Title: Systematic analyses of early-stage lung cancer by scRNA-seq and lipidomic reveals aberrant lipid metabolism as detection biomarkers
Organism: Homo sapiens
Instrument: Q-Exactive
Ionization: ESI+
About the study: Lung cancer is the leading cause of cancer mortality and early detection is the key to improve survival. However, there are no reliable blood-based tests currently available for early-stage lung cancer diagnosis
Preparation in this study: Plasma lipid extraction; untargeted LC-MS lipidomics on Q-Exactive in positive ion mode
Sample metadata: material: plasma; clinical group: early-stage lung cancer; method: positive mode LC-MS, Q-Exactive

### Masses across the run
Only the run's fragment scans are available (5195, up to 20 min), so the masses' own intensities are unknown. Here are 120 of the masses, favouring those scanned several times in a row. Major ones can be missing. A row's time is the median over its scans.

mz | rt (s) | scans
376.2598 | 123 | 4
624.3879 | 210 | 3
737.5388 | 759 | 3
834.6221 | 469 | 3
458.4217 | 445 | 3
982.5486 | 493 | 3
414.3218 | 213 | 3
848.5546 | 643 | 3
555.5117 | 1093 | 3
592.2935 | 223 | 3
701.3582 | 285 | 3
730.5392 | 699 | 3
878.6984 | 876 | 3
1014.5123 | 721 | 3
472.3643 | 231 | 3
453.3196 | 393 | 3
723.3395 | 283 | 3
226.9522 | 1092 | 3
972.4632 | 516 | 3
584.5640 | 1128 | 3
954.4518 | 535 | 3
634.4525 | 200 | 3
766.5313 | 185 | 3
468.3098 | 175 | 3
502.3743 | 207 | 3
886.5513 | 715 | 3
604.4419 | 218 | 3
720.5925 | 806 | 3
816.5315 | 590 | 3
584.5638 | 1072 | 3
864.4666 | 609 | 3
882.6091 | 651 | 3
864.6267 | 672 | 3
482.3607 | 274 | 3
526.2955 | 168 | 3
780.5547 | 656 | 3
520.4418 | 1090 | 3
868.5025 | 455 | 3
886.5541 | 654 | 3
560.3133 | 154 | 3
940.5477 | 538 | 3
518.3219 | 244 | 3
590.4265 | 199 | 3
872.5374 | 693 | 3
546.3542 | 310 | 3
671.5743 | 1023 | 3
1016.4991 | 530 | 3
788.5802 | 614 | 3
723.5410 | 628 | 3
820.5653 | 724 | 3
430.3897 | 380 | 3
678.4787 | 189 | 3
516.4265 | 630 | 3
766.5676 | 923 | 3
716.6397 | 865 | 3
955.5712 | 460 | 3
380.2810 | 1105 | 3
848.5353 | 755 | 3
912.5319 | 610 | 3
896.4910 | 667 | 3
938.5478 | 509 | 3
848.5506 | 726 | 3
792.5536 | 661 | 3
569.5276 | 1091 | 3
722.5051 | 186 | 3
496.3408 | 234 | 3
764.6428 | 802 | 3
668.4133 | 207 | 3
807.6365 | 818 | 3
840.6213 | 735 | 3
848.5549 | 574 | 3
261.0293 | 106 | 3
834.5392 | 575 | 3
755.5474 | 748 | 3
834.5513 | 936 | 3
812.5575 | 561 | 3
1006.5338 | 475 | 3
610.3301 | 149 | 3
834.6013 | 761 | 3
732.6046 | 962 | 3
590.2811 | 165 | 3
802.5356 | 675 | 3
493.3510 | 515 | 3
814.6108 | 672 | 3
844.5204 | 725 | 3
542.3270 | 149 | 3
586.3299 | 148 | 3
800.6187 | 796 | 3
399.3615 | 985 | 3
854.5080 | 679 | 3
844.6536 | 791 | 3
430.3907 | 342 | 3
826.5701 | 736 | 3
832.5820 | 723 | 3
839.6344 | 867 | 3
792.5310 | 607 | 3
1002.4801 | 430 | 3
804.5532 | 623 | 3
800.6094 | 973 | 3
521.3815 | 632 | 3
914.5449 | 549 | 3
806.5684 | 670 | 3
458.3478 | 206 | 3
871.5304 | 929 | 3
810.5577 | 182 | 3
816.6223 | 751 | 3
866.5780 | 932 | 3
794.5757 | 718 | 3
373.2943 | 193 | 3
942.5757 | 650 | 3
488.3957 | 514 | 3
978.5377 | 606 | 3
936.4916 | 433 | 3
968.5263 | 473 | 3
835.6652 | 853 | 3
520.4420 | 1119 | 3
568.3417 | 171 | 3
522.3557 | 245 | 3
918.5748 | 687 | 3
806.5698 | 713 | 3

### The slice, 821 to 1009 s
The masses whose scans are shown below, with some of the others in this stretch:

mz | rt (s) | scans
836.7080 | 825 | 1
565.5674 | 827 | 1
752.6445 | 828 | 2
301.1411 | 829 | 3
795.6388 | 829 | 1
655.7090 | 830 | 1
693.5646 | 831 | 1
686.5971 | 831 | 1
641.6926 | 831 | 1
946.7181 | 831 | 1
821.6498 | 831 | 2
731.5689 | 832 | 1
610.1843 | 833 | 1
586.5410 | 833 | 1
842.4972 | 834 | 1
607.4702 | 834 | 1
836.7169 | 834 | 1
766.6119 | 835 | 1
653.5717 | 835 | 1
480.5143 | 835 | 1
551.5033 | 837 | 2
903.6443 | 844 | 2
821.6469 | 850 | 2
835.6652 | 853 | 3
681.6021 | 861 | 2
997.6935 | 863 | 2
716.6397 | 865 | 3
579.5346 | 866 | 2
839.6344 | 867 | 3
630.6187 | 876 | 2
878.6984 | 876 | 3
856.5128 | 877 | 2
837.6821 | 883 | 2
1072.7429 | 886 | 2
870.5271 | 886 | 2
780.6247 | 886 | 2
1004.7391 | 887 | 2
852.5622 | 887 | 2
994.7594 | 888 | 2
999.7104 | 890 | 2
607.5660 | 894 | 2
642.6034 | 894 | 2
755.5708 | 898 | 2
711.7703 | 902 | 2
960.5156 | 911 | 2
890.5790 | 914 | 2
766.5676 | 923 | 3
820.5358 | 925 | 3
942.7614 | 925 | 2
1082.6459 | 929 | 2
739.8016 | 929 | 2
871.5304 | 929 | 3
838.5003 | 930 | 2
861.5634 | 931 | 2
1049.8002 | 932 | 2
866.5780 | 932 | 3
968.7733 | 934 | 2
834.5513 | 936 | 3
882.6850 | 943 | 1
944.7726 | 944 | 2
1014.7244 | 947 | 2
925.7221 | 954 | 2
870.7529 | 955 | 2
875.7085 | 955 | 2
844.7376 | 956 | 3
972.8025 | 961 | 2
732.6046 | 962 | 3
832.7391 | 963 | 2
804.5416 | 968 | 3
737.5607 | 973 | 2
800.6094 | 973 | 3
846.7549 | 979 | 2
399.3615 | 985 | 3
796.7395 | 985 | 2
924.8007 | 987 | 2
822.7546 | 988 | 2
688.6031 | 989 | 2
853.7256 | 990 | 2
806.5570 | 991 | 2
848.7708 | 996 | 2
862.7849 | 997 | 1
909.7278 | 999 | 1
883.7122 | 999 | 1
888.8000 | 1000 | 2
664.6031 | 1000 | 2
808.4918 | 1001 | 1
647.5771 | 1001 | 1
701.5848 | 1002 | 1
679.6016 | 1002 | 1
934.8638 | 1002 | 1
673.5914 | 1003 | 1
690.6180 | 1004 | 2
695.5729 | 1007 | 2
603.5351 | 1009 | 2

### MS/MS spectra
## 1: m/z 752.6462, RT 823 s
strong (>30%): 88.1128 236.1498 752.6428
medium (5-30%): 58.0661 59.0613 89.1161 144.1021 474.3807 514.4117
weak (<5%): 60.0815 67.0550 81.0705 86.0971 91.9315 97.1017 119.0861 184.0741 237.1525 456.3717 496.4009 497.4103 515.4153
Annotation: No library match. No formula scored well. Fragments with one fitting formula: 88.1128 C5H14N+, 59.0613 C2H7N2+, 58.0661 C3H8N+.

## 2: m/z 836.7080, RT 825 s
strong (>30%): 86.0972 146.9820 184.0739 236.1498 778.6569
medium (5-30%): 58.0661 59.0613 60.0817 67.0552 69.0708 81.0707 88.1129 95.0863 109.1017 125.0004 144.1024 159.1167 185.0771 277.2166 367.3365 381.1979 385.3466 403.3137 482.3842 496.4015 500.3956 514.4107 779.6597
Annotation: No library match. No formula scored well. Fragments with one fitting formula: 109.1017 C8H13+, 95.0863 C7H11+, 88.1129 C5H14N+, 86.0972 C5H12N+, 81.0707 C6H9+, 69.0708 C5H9+, 67.0552 C5H7+, 60.0817 C3H10N+, 59.0613 C2H7N2+, 58.0661 C3H8N+.

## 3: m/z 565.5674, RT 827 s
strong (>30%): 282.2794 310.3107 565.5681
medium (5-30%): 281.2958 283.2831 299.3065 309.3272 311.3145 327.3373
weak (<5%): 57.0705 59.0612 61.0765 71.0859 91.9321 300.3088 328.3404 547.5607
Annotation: Likely N-[2-(hexadecanoylamino)ethyl]octadecanamide, CCCCCCCCCCCCCCCCCC(=O)NCCNC(=O)CCCCCCCCCCCCCCC or a close isomer (C36H72N2O2, [M+H]+). Confidence 0.73. Likely class: Fatty Acyls.
Peak assignments: m/z 281.2958 C18H37N2+; m/z 282.2794 C18H36NO+; m/z 299.3065 C18H39N2O+; m/z 309.3272 C20H41N2+; m/z 310.3107 C20H40NO+; m/z 327.3373 C20H43N2O+; m/z 565.5681 C36H73N2O2+ (precursor)

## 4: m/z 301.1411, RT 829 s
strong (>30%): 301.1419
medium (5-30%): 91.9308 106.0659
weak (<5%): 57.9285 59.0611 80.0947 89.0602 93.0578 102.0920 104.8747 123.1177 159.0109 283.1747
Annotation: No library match. No formula scored well. Fragments with one fitting formula: 123.1177 C9H15+, 106.0659 C7H8N+, 89.0602 C4H9O2+, 59.0611 C2H7N2+.

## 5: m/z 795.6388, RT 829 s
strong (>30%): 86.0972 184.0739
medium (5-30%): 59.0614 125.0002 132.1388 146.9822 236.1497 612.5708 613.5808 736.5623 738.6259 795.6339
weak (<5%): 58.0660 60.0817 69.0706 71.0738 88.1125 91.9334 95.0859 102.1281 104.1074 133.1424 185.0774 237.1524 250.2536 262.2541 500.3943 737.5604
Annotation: Best ion formula, uncertain: C44H89N2NaO6P+. Confidence 0.54.
Peak assignments: m/z 59.0614 C2H7N2+; m/z 60.0817 C3H10N+; m/z 86.0972 C5H12N+; m/z 132.1388 C7H18NO+; m/z 736.5623 C41H80NNaO6P+ (C3H9N lost); m/z 738.6259 C44H85NO5P+; m/z 795.6339 C44H89N2NaO6P+ (precursor)

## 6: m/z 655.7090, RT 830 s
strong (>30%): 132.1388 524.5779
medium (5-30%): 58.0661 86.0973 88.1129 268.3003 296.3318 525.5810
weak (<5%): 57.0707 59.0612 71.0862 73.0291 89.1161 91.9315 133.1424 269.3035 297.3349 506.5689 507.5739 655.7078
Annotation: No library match. No formula scored well. Fragments with one fitting formula: 132.1388 C7H18NO+, 88.1129 C5H14N+, 86.0973 C5H12N+, 58.0661 C3H8N+.

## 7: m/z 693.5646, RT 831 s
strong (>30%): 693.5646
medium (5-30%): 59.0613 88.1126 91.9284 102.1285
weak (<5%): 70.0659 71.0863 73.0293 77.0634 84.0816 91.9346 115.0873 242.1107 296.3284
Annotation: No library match. No formula scored well. Fragments with one fitting formula: 115.0873 C5H11N2O+, 102.1285 C6H16N+, 88.1126 C5H14N+, 84.0816 C5H10N+, 73.0293 C3H5O2+, 71.0863 C5H11+, 70.0659 C4H8N+, 59.0613 C2H7N2+.

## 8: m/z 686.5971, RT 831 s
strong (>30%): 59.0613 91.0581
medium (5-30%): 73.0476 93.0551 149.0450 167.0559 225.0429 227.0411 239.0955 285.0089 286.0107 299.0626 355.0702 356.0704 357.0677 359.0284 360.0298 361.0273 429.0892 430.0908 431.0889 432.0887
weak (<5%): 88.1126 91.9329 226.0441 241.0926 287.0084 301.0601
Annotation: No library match. No formula scored well. Fragments with one fitting formula: 93.0551 C3H9O3+, 59.0613 C2H7N2+.

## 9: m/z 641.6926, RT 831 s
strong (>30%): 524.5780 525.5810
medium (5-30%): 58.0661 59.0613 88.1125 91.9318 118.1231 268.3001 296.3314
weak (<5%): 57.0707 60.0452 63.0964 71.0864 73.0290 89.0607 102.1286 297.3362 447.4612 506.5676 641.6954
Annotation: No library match. No formula scored well. Fragments with one fitting formula: 118.1231 C6H16NO+, 88.1125 C5H14N+, 59.0613 C2H7N2+, 58.0661 C3H8N+.

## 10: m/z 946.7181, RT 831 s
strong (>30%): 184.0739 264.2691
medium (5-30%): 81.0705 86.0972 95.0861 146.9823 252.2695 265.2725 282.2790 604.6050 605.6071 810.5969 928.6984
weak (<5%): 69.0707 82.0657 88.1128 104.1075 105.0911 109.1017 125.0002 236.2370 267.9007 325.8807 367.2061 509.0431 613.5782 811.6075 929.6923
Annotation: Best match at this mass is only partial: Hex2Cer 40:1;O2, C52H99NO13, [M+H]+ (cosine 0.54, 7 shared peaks). No formula scored well. Fragments with one fitting formula: 95.0861 C7H11+, 86.0972 C5H12N+, 81.0705 C6H9+.

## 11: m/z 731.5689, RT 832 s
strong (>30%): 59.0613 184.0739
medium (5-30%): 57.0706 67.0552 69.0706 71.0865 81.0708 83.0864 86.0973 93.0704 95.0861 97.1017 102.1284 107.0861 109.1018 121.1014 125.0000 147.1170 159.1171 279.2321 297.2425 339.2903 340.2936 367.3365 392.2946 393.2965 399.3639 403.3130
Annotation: Tentatively the lipid SM 35:2;O3 (C40H79N2O7P, [M+H]+). A better scan would help confirm this. Confidence 0.70.
Peak assignments: m/z 57.0706 C4H9+; m/z 59.0613 C2H7N2+; m/z 67.0552 C5H7+; m/z 69.0706 C5H9+; m/z 71.0865 C5H11+; m/z 81.0708 C6H9+; m/z 83.0864 C6H11+; m/z 86.0973 C5H12N+; m/z 93.0704 C7H9+; m/z 95.0861 C7H11+; m/z 97.1017 C7H13+; m/z 102.1284 C6H16N+; m/z 107.0861 C8H11+; m/z 109.1018 C8H13+; m/z 121.1014 C9H13+; m/z 147.1170 C11H15+; m/z 159.1171 C12H15+; m/z 279.2321 C18H31O2+; m/z 297.2425 C18H33O3+; m/z 339.2903 C21H39O3+; m/z 399.3639 C28H47O+; m/z 403.3130 C21H44N2O3P+

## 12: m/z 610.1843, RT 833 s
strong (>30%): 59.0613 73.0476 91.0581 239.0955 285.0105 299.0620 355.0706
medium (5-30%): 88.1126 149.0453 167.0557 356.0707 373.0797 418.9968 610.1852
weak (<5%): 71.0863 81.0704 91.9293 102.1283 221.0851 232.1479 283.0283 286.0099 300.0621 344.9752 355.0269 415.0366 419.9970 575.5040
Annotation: Likely siloxane background ion. Confidence 0.95.

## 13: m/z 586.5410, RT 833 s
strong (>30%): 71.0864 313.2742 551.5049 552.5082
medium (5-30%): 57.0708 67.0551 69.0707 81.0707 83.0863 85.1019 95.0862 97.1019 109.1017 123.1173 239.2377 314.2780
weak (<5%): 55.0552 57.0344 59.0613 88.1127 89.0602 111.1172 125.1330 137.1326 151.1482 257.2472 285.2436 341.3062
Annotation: Fragments are those of a diacylglycerol. Mass fits DG 16:0_16:0, C35H68O5, as [M+NH4]+.
Peak assignments: m/z 57.0708 C4H9+; m/z 67.0551 C5H7+; m/z 69.0707 C5H9+; m/z 71.0864 C5H11+; m/z 81.0707 C6H9+; m/z 83.0863 C6H11+; m/z 85.1019 C6H13+; m/z 95.0862 C7H11+; m/z 97.1019 C7H13+; m/z 109.1017 C8H13+; m/z 123.1173 C9H15+; m/z 239.2377 C16H31O+; m/z 313.2742 C19H37O3+; m/z 551.5049 C35H67O4+ (H2O + NH3 lost)

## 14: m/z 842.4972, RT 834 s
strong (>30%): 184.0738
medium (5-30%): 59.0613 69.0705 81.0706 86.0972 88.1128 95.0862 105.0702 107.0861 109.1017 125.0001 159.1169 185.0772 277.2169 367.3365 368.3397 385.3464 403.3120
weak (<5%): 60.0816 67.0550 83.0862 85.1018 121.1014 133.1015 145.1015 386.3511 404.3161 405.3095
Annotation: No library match. No formula scored well. Fragments with one fitting formula: 109.1017 C8H13+, 107.0861 C8H11+, 105.0702 C8H9+, 95.0862 C7H11+, 88.1128 C5H14N+, 86.0972 C5H12N+, 81.0706 C6H9+, 69.0705 C5H9+, 59.0613 C2H7N2+.

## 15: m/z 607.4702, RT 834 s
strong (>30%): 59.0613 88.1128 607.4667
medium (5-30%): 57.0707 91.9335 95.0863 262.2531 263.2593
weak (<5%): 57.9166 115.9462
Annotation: Comes out with scan 13, and the two masses fit one molecule, C35H68O5, as [M+NH4]+ there and [M+K]+ here. Going by this scan only: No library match. Formula candidates: C35H63N2O6+, score 0.18; C32H67N2O6S+, score 0.09. Fragments with one fitting formula: 95.0863 C7H11+, 88.1128 C5H14N+, 59.0613 C2H7N2+, 57.0707 C4H9+.

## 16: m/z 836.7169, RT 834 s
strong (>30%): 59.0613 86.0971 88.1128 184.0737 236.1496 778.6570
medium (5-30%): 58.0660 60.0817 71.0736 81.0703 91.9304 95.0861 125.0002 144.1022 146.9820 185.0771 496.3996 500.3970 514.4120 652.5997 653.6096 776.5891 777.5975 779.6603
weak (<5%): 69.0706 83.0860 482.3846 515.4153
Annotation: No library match. No formula scored well. Fragments with one fitting formula: 95.0861 C7H11+, 88.1128 C5H14N+, 86.0971 C5H12N+, 81.0703 C6H9+, 60.0817 C3H10N+, 59.0613 C2H7N2+, 58.0660 C3H8N+.

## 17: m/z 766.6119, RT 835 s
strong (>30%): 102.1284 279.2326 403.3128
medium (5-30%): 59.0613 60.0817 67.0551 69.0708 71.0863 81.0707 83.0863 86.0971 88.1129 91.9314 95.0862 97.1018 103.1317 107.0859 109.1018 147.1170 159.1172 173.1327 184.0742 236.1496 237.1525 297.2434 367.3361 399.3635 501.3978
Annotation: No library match. No formula scored well. Fragments with one fitting formula: 109.1018 C8H13+, 107.0859 C8H11+, 102.1284 C6H16N+, 97.1018 C7H13+, 95.0862 C7H11+, 88.1129 C5H14N+, 86.0971 C5H12N+, 83.0863 C6H11+, 81.0707 C6H9+, 71.0863 C5H11+, 69.0708 C5H9+, 67.0551 C5H7+, 60.0817 C3H10N+, 59.0613 C2H7N2+.

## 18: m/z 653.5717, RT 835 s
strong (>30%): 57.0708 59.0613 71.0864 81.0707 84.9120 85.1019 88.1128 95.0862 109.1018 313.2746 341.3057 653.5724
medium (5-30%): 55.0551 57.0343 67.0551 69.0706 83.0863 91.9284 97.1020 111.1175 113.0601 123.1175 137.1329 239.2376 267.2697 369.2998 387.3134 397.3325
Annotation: Best ion formula, uncertain: C40H77O6+. Confidence 0.53.
Peak assignments: m/z 55.0551 C4H7+; m/z 57.0343 C3H5O+; m/z 57.0708 C4H9+; m/z 67.0551 C5H7+; m/z 69.0706 C5H9+; m/z 71.0864 C5H11+; m/z 81.0707 C6H9+; m/z 83.0863 C6H11+; m/z 85.1019 C6H13+; m/z 95.0862 C7H11+; m/z 97.1020 C7H13+; m/z 109.1018 C8H13+; m/z 111.1175 C8H15+; m/z 113.0601 C6H9O2+; m/z 123.1175 C9H15+; m/z 137.1329 C10H17+; m/z 239.2376 C16H31O+; m/z 267.2697 C18H35O+; m/z 313.2746 C19H37O3+; m/z 341.3057 C21H41O3+; m/z 369.2998 C22H41O4+; m/z 387.3134 C22H43O5+; m/z 397.3325 C24H45O4+; m/z 653.5724 C40H77O6+ (precursor)

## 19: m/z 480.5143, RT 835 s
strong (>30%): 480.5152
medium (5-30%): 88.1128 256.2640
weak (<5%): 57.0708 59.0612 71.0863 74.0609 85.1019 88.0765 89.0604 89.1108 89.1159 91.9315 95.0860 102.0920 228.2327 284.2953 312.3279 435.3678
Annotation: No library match. Formula candidates: C32H66NO+, score 0.87. The first would be C32H65NO as [M+H]+. Under C32H66NO+: fragments: 284.2953 C18H38NO+, 256.2640 C16H34NO+, 228.2327 C14H30NO+, 102.0920 C5H12NO+, 88.1128 C5H14N+, 88.0765 C4H10NO+, 85.1019 C6H13+, 71.0863 C5H11+, 57.0708 C4H9+.

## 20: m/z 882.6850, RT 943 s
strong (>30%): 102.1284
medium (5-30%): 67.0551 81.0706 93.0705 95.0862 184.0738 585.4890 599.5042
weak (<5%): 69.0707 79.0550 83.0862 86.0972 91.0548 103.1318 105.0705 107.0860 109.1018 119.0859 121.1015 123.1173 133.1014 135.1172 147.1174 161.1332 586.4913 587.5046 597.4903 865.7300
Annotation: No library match. No formula scored well. Fragments with one fitting formula: 102.1284 C6H16N+, 95.0862 C7H11+, 93.0705 C7H9+, 81.0706 C6H9+, 67.0551 C5H7+.

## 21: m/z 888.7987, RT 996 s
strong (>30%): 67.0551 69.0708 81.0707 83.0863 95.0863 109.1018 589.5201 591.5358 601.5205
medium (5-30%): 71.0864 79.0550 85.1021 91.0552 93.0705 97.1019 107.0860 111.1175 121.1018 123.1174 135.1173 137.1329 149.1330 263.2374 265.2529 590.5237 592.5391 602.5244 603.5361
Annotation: [M+NH4]+ of TG 53:3, C56H102O6 (rule-based lipid annotation).
Peak assignments: m/z 67.0551 C5H7+; m/z 69.0708 C5H9+; m/z 71.0864 C5H11+; m/z 79.0550 C6H7+; m/z 81.0707 C6H9+; m/z 83.0863 C6H11+; m/z 85.1021 C6H13+; m/z 91.0552 C7H7+; m/z 93.0705 C7H9+; m/z 95.0863 C7H11+; m/z 97.1019 C7H13+; m/z 107.0860 C8H11+; m/z 109.1018 C8H13+; m/z 111.1175 C8H15+; m/z 121.1018 C9H13+; m/z 123.1174 C9H15+; m/z 135.1173 C10H15+; m/z 137.1329 C10H17+; m/z 149.1330 C11H17+; m/z 263.2374 C18H31O+; m/z 265.2529 C18H33O+; m/z 589.5201 C38H69O4+; m/z 591.5358 C38H71O4+; m/z 601.5205 C39H69O4+; m/z 603.5361 C39H71O4+

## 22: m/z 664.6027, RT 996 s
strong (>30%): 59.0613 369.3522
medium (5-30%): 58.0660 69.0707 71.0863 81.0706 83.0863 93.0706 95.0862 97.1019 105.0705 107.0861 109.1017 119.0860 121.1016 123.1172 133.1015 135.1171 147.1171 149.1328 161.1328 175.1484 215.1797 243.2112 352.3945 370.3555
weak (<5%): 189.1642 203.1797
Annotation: Lipid: CE 18:3 (C45H74O2, [M+NH4]+).
Peak assignments: m/z 58.0660 C3H8N+; m/z 69.0707 C5H9+; m/z 71.0863 C5H11+; m/z 81.0706 C6H9+; m/z 83.0863 C6H11+; m/z 93.0706 C7H9+; m/z 95.0862 C7H11+; m/z 97.1019 C7H13+; m/z 105.0705 C8H9+; m/z 107.0861 C8H11+; m/z 109.1017 C8H13+; m/z 119.0860 C9H11+; m/z 121.1016 C9H13+; m/z 123.1172 C9H15+; m/z 133.1015 C10H13+; m/z 135.1171 C10H15+; m/z 147.1171 C11H15+; m/z 149.1328 C11H17+; m/z 161.1328 C12H17+; m/z 175.1484 C13H19+; m/z 189.1642 C14H21+; m/z 203.1797 C15H23+; m/z 215.1797 C16H23+; m/z 243.2112 C18H27+; m/z 352.3945 C24H50N+; m/z 369.3522 C27H45+

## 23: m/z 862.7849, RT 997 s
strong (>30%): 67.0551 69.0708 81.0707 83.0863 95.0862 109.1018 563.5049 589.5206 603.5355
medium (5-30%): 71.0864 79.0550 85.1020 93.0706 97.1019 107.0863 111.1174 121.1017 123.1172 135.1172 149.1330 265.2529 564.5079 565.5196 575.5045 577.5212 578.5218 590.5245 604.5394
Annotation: Lipid: TG 51:2 (C54H100O6, [M+NH4]+).
Peak assignments: m/z 67.0551 C5H7+; m/z 69.0708 C5H9+; m/z 71.0864 C5H11+; m/z 79.0550 C6H7+; m/z 81.0707 C6H9+; m/z 83.0863 C6H11+; m/z 85.1020 C6H13+; m/z 93.0706 C7H9+; m/z 95.0862 C7H11+; m/z 97.1019 C7H13+; m/z 107.0863 C8H11+; m/z 109.1018 C8H13+; m/z 111.1174 C8H15+; m/z 121.1017 C9H13+; m/z 123.1172 C9H15+; m/z 135.1172 C10H15+; m/z 149.1330 C11H17+; m/z 265.2529 C18H33O+; m/z 563.5049 C36H67O4+; m/z 565.5196 C36H69O4+; m/z 575.5045 C37H67O4+; m/z 577.5212 C37H69O4+; m/z 589.5206 C38H69O4+; m/z 603.5355 C39H71O4+

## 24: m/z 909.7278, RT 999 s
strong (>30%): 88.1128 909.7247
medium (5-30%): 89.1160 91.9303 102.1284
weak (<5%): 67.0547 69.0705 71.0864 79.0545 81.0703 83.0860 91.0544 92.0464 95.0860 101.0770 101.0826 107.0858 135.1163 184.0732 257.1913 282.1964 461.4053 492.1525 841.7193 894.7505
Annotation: Elutes with scan 21, and the two masses fit one molecule, C56H102O6, as [M+NH4]+ there and [M+K]+ here. Without that clue: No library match. No formula scored well. Fragments with one fitting formula: 102.1284 C6H16N+, 95.0860 C7H11+, 88.1128 C5H14N+, 83.0860 C6H11+, 81.0703 C6H9+, 69.0705 C5H9+, 67.0547 C5H7+.

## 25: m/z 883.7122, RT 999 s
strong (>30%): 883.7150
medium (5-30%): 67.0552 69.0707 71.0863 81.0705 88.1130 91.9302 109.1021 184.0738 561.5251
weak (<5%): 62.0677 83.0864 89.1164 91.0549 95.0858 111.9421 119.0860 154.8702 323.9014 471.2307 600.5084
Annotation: Appears at about the same time as scan 23, and together they fit one molecule, C54H100O6, as [M+NH4]+ there and [M+K]+ here. Going by this scan only: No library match. No formula scored well. Fragments with one fitting formula: 119.0860 C9H11+, 109.1021 C8H13+, 95.0858 C7H11+, 91.0549 C7H7+, 88.1130 C5H14N+, 83.0864 C6H11+, 81.0705 C6H9+, 71.0863 C5H11+, 69.0707 C5H9+, 67.0552 C5H7+.

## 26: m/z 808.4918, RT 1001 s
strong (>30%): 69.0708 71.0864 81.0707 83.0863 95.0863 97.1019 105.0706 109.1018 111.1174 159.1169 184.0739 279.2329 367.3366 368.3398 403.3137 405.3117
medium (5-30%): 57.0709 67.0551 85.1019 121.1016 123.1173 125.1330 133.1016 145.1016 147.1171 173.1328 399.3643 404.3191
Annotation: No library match. No formula scored well. Fragments with one fitting formula: 145.1016 C11H13+, 133.1016 C10H13+, 125.1330 C9H17+, 123.1173 C9H15+, 121.1016 C9H13+, 111.1174 C8H15+, 109.1018 C8H13+, 105.0706 C8H9+, 97.1019 C7H13+, 95.0863 C7H11+, 85.1019 C6H13+, 83.0863 C6H11+, 81.0707 C6H9+, 71.0864 C5H11+, 69.0708 C5H9+, 67.0551 C5H7+, 57.0709 C4H9+.

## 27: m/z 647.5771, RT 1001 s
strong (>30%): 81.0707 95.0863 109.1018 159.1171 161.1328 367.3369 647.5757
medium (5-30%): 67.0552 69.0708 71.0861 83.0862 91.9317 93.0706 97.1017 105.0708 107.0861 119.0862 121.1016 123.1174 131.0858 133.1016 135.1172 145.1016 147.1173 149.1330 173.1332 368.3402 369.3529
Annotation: Comes out with scan 22, and together they fit one molecule, C45H74O2, as [M+NH4]+ there and [M+H]+ here. Tentatively the lipid CE 18:3 (C45H74O2, [M+H]+). Confidence 0.52.
Peak assignments: m/z 67.0552 C5H7+; m/z 69.0708 C5H9+; m/z 71.0861 C5H11+; m/z 81.0707 C6H9+; m/z 83.0862 C6H11+; m/z 93.0706 C7H9+; m/z 95.0863 C7H11+; m/z 97.1017 C7H13+; m/z 105.0708 C8H9+; m/z 107.0861 C8H11+; m/z 109.1018 C8H13+; m/z 119.0862 C9H11+; m/z 121.1016 C9H13+; m/z 123.1174 C9H15+; m/z 131.0858 C10H11+; m/z 133.1016 C10H13+; m/z 135.1172 C10H15+; m/z 145.1016 C11H13+; m/z 147.1173 C11H15+; m/z 149.1330 C11H17+; m/z 159.1171 C12H15+; m/z 161.1328 C12H17+; m/z 173.1332 C13H17+; m/z 367.3369 C27H43+; m/z 369.3529 C27H45+; m/z 647.5757 C45H75O2+ (precursor)

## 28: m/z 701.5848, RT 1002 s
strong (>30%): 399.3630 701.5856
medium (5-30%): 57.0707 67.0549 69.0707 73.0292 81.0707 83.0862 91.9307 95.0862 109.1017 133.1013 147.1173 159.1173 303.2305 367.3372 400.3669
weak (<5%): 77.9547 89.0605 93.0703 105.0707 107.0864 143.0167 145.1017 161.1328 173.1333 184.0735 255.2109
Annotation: Best ion formula, uncertain: C46H78NaO3+. Confidence 0.52.
Peak assignments: m/z 57.0707 C4H9+; m/z 67.0549 C5H7+; m/z 69.0707 C5H9+; m/z 73.0292 C3H5O2+; m/z 81.0707 C6H9+; m/z 83.0862 C6H11+; m/z 95.0862 C7H11+; m/z 109.1017 C8H13+; m/z 133.1013 C10H13+; m/z 147.1173 C11H15+; m/z 159.1173 C12H15+; m/z 303.2305 C18H32NaO2+; m/z 701.5856 C46H78NaO3+ (precursor)

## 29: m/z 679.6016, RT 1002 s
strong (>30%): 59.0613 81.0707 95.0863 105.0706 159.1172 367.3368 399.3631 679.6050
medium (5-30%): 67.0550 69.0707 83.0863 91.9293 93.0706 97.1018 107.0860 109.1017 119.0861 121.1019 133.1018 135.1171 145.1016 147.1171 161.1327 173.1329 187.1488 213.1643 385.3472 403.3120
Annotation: Best ion formula, uncertain: C46H79O3+. Another ion of the same compound would help confirm this. Confidence 0.89.
Peak assignments: m/z 67.0550 C5H7+; m/z 69.0707 C5H9+; m/z 81.0707 C6H9+; m/z 83.0863 C6H11+; m/z 93.0706 C7H9+; m/z 95.0863 C7H11+; m/z 97.1018 C7H13+; m/z 105.0706 C8H9+; m/z 107.0860 C8H11+; m/z 109.1017 C8H13+; m/z 119.0861 C9H11+; m/z 121.1019 C9H13+; m/z 133.1018 C10H13+; m/z 135.1171 C10H15+; m/z 145.1016 C11H13+; m/z 147.1171 C11H15+; m/z 159.1172 C12H15+; m/z 161.1327 C12H17+; m/z 173.1329 C13H17+; m/z 187.1488 C14H19+; m/z 213.1643 C16H21+; m/z 367.3368 C27H43+; m/z 385.3472 C27H45O+; m/z 399.3631 C28H47O+; m/z 679.6050 C46H79O3+ (precursor)

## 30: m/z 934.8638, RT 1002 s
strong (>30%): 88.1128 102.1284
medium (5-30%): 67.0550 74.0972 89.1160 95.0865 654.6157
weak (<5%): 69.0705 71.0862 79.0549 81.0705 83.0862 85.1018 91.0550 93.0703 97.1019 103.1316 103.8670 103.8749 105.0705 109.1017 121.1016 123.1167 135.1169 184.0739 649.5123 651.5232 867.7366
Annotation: Best ion formula, uncertain: C59H114NO6+. What was isolated is the M+2 isotope of that ion. Confidence 0.56.

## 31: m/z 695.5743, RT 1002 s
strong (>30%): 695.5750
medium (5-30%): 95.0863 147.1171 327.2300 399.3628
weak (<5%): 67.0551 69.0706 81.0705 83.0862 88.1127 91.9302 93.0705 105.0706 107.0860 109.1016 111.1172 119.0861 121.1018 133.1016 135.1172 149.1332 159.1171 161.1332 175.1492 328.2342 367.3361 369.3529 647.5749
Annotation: Tentatively the lipid CE 20:4 (C47H76O2, [M+Na]+). Confidence 0.63.
Peak assignments: m/z 67.0551 C5H7+; m/z 69.0706 C5H9+; m/z 81.0705 C6H9+; m/z 83.0862 C6H11+; m/z 93.0705 C7H9+; m/z 95.0863 C7H11+; m/z 105.0706 C8H9+; m/z 107.0860 C8H11+; m/z 109.1016 C8H13+; m/z 111.1172 C8H15+; m/z 119.0861 C9H11+; m/z 121.1018 C9H13+; m/z 133.1016 C10H13+; m/z 135.1172 C10H15+; m/z 147.1171 C11H15+; m/z 149.1332 C11H17+; m/z 159.1171 C12H15+; m/z 161.1332 C12H17+; m/z 175.1492 C13H19+; m/z 327.2300 C20H32NaO2+; m/z 695.5750 C47H76NaO2+ (precursor)

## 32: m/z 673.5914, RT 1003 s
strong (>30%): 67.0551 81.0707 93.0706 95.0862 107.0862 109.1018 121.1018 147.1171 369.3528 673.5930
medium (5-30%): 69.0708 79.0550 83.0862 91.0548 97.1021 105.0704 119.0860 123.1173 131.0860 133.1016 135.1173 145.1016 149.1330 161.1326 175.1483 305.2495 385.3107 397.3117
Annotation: Comes out with scan 31, and together they fit one molecule, C47H76O2, as [M+Na]+ there and [M+H]+ here. Likely the lipid CE 20:4 (C47H76O2, [M+H]+). Confidence 0.84.
Peak assignments: m/z 67.0551 C5H7+; m/z 69.0708 C5H9+; m/z 79.0550 C6H7+; m/z 81.0707 C6H9+; m/z 83.0862 C6H11+; m/z 91.0548 C7H7+; m/z 93.0706 C7H9+; m/z 95.0862 C7H11+; m/z 97.1021 C7H13+; m/z 105.0704 C8H9+; m/z 107.0862 C8H11+; m/z 109.1018 C8H13+; m/z 119.0860 C9H11+; m/z 121.1018 C9H13+; m/z 123.1173 C9H15+; m/z 131.0860 C10H11+; m/z 133.1016 C10H13+; m/z 135.1173 C10H15+; m/z 145.1016 C11H13+; m/z 147.1171 C11H15+; m/z 149.1330 C11H17+; m/z 161.1326 C12H17+; m/z 175.1483 C13H19+; m/z 305.2495 C20H33O2+; m/z 369.3528 C27H45+; m/z 385.3107 C26H41O2+; m/z 397.3117 C27H41O2+; m/z 673.5930 C47H77O2+ (precursor)

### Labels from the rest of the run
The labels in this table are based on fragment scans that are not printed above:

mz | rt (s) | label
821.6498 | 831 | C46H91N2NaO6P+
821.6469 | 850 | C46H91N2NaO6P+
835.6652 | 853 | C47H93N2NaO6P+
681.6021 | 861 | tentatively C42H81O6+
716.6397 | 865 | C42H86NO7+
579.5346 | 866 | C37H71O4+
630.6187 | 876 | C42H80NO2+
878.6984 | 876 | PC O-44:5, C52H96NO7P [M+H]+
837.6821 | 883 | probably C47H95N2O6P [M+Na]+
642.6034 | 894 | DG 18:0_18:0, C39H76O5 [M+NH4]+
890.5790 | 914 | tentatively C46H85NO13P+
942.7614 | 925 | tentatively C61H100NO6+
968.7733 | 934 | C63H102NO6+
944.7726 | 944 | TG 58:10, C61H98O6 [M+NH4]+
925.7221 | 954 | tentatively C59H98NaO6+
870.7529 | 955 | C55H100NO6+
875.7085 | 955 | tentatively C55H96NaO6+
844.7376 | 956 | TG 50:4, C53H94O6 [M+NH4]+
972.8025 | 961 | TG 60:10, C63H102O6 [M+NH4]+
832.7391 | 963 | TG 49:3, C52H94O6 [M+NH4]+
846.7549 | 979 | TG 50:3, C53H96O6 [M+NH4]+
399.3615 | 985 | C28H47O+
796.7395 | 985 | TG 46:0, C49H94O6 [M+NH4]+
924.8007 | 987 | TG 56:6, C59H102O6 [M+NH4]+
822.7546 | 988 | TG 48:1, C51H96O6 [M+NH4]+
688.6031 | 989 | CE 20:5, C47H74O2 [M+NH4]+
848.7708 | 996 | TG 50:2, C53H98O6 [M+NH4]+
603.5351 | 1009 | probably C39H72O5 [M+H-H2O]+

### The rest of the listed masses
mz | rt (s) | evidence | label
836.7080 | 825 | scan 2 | not assigned
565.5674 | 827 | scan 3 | likely N-[2-(hexadecanoylamino)ethyl]octadecanamide or an isomer, C36H72N2O2 [M+H]+, usually a lab contaminant
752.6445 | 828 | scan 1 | not assigned
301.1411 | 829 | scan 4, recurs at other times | not assigned (perhaps background, or a peak's tail)
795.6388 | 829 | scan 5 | tentatively C44H89N2NaO6P+
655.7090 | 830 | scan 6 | not assigned
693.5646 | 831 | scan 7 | not assigned
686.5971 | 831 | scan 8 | not assigned
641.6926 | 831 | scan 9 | not assigned
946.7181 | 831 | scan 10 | not assigned
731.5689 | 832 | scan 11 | tentatively SM 35:2;O3, C40H79N2O7P [M+H]+
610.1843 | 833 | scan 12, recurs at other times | probably a siloxane background ion (perhaps background, or a peak's tail)
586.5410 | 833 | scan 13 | DG 16:0_16:0, C35H68O5 [M+NH4]+
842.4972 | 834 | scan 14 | not assigned
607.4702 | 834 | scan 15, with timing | probably [M+K]+ of the molecule that gives 586.5410 (DG 16:0_16:0)
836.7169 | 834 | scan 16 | not assigned
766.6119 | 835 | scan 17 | not assigned
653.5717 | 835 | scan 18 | tentatively C40H77O6+
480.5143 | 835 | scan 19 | not assigned
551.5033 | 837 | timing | probably [M+H-H2O]+ of the molecule that gives 586.5410 (DG 16:0_16:0)
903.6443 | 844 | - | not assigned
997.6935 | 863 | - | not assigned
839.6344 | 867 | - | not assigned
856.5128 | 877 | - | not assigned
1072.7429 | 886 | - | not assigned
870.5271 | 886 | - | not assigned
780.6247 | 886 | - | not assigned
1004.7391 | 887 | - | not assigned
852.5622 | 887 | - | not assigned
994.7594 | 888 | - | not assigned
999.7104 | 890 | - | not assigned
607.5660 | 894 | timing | probably [M+H-H2O]+ of the molecule that gives 642.6034 (DG 18:0_18:0)
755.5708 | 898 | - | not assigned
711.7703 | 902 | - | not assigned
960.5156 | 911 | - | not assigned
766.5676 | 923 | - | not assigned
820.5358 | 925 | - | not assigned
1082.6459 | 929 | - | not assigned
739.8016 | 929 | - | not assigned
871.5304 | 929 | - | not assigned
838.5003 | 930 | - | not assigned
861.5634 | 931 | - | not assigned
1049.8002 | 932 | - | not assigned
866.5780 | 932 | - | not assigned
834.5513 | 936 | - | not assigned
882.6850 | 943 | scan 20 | not assigned
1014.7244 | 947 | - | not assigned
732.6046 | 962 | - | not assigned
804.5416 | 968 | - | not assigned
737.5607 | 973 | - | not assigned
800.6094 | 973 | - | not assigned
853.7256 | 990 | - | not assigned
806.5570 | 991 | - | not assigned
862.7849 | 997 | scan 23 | TG 51:2, C54H100O6 [M+NH4]+
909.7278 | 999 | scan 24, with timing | probably [M+K]+ of the molecule that gives 888.8000 (TG 53:3)
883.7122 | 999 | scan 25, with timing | probably [M+K]+ of the molecule that gives 862.7849 (TG 51:2)
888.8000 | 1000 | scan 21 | TG 53:3, C56H102O6 [M+NH4]+
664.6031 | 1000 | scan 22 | CE 18:3, C45H74O2 [M+NH4]+
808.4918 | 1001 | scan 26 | not assigned
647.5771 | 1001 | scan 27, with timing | probably [M+H]+ of the molecule that gives 664.6031 (CE 18:3)
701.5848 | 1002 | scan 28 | tentatively C46H78NaO3+
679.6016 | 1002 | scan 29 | tentatively C46H79O3+
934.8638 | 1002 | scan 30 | perhaps an isotope peak of C59H114NO6+
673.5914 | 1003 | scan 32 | likely CE 20:4, C47H76O2 [M+H]+
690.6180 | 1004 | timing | probably [M+NH4]+ of the molecule that gives 673.5914 (likely CE 20:4)
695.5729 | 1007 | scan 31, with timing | probably [M+Na]+ of the molecule that gives 673.5914 (likely CE 20:4)

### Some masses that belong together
- At 833 s, 3 masses probably come from one molecule, DG 16:0_16:0 (C35H68O5): 586.5410 [M+NH4]+, 607.4702 [M+K]+ and 551.5033 [M+H-H2O]+.
- At 894 s, 2 masses probably come from one molecule, DG 18:0_18:0 (C39H76O5): 642.6034 [M+NH4]+ and 607.5660 [M+H-H2O]+.
- At 997 s, 2 masses probably come from one molecule, TG 51:2 (C54H100O6): 862.7849 [M+NH4]+ and 883.7122 [M+K]+.
- At 1000 s, 2 masses probably come from one molecule, TG 53:3 (C56H102O6): 888.8000 [M+NH4]+ and 909.7278 [M+K]+.
- At 1000 s, 2 masses probably come from one molecule, CE 18:3 (C45H74O2): 664.6031 [M+NH4]+ and 647.5771 [M+H]+.
- At 1003 s, 3 masses probably come from one molecule, likely CE 20:4 (C47H76O2): 673.5914 [M+H]+, 695.5729 [M+Na]+ and 690.6180 [M+NH4]+.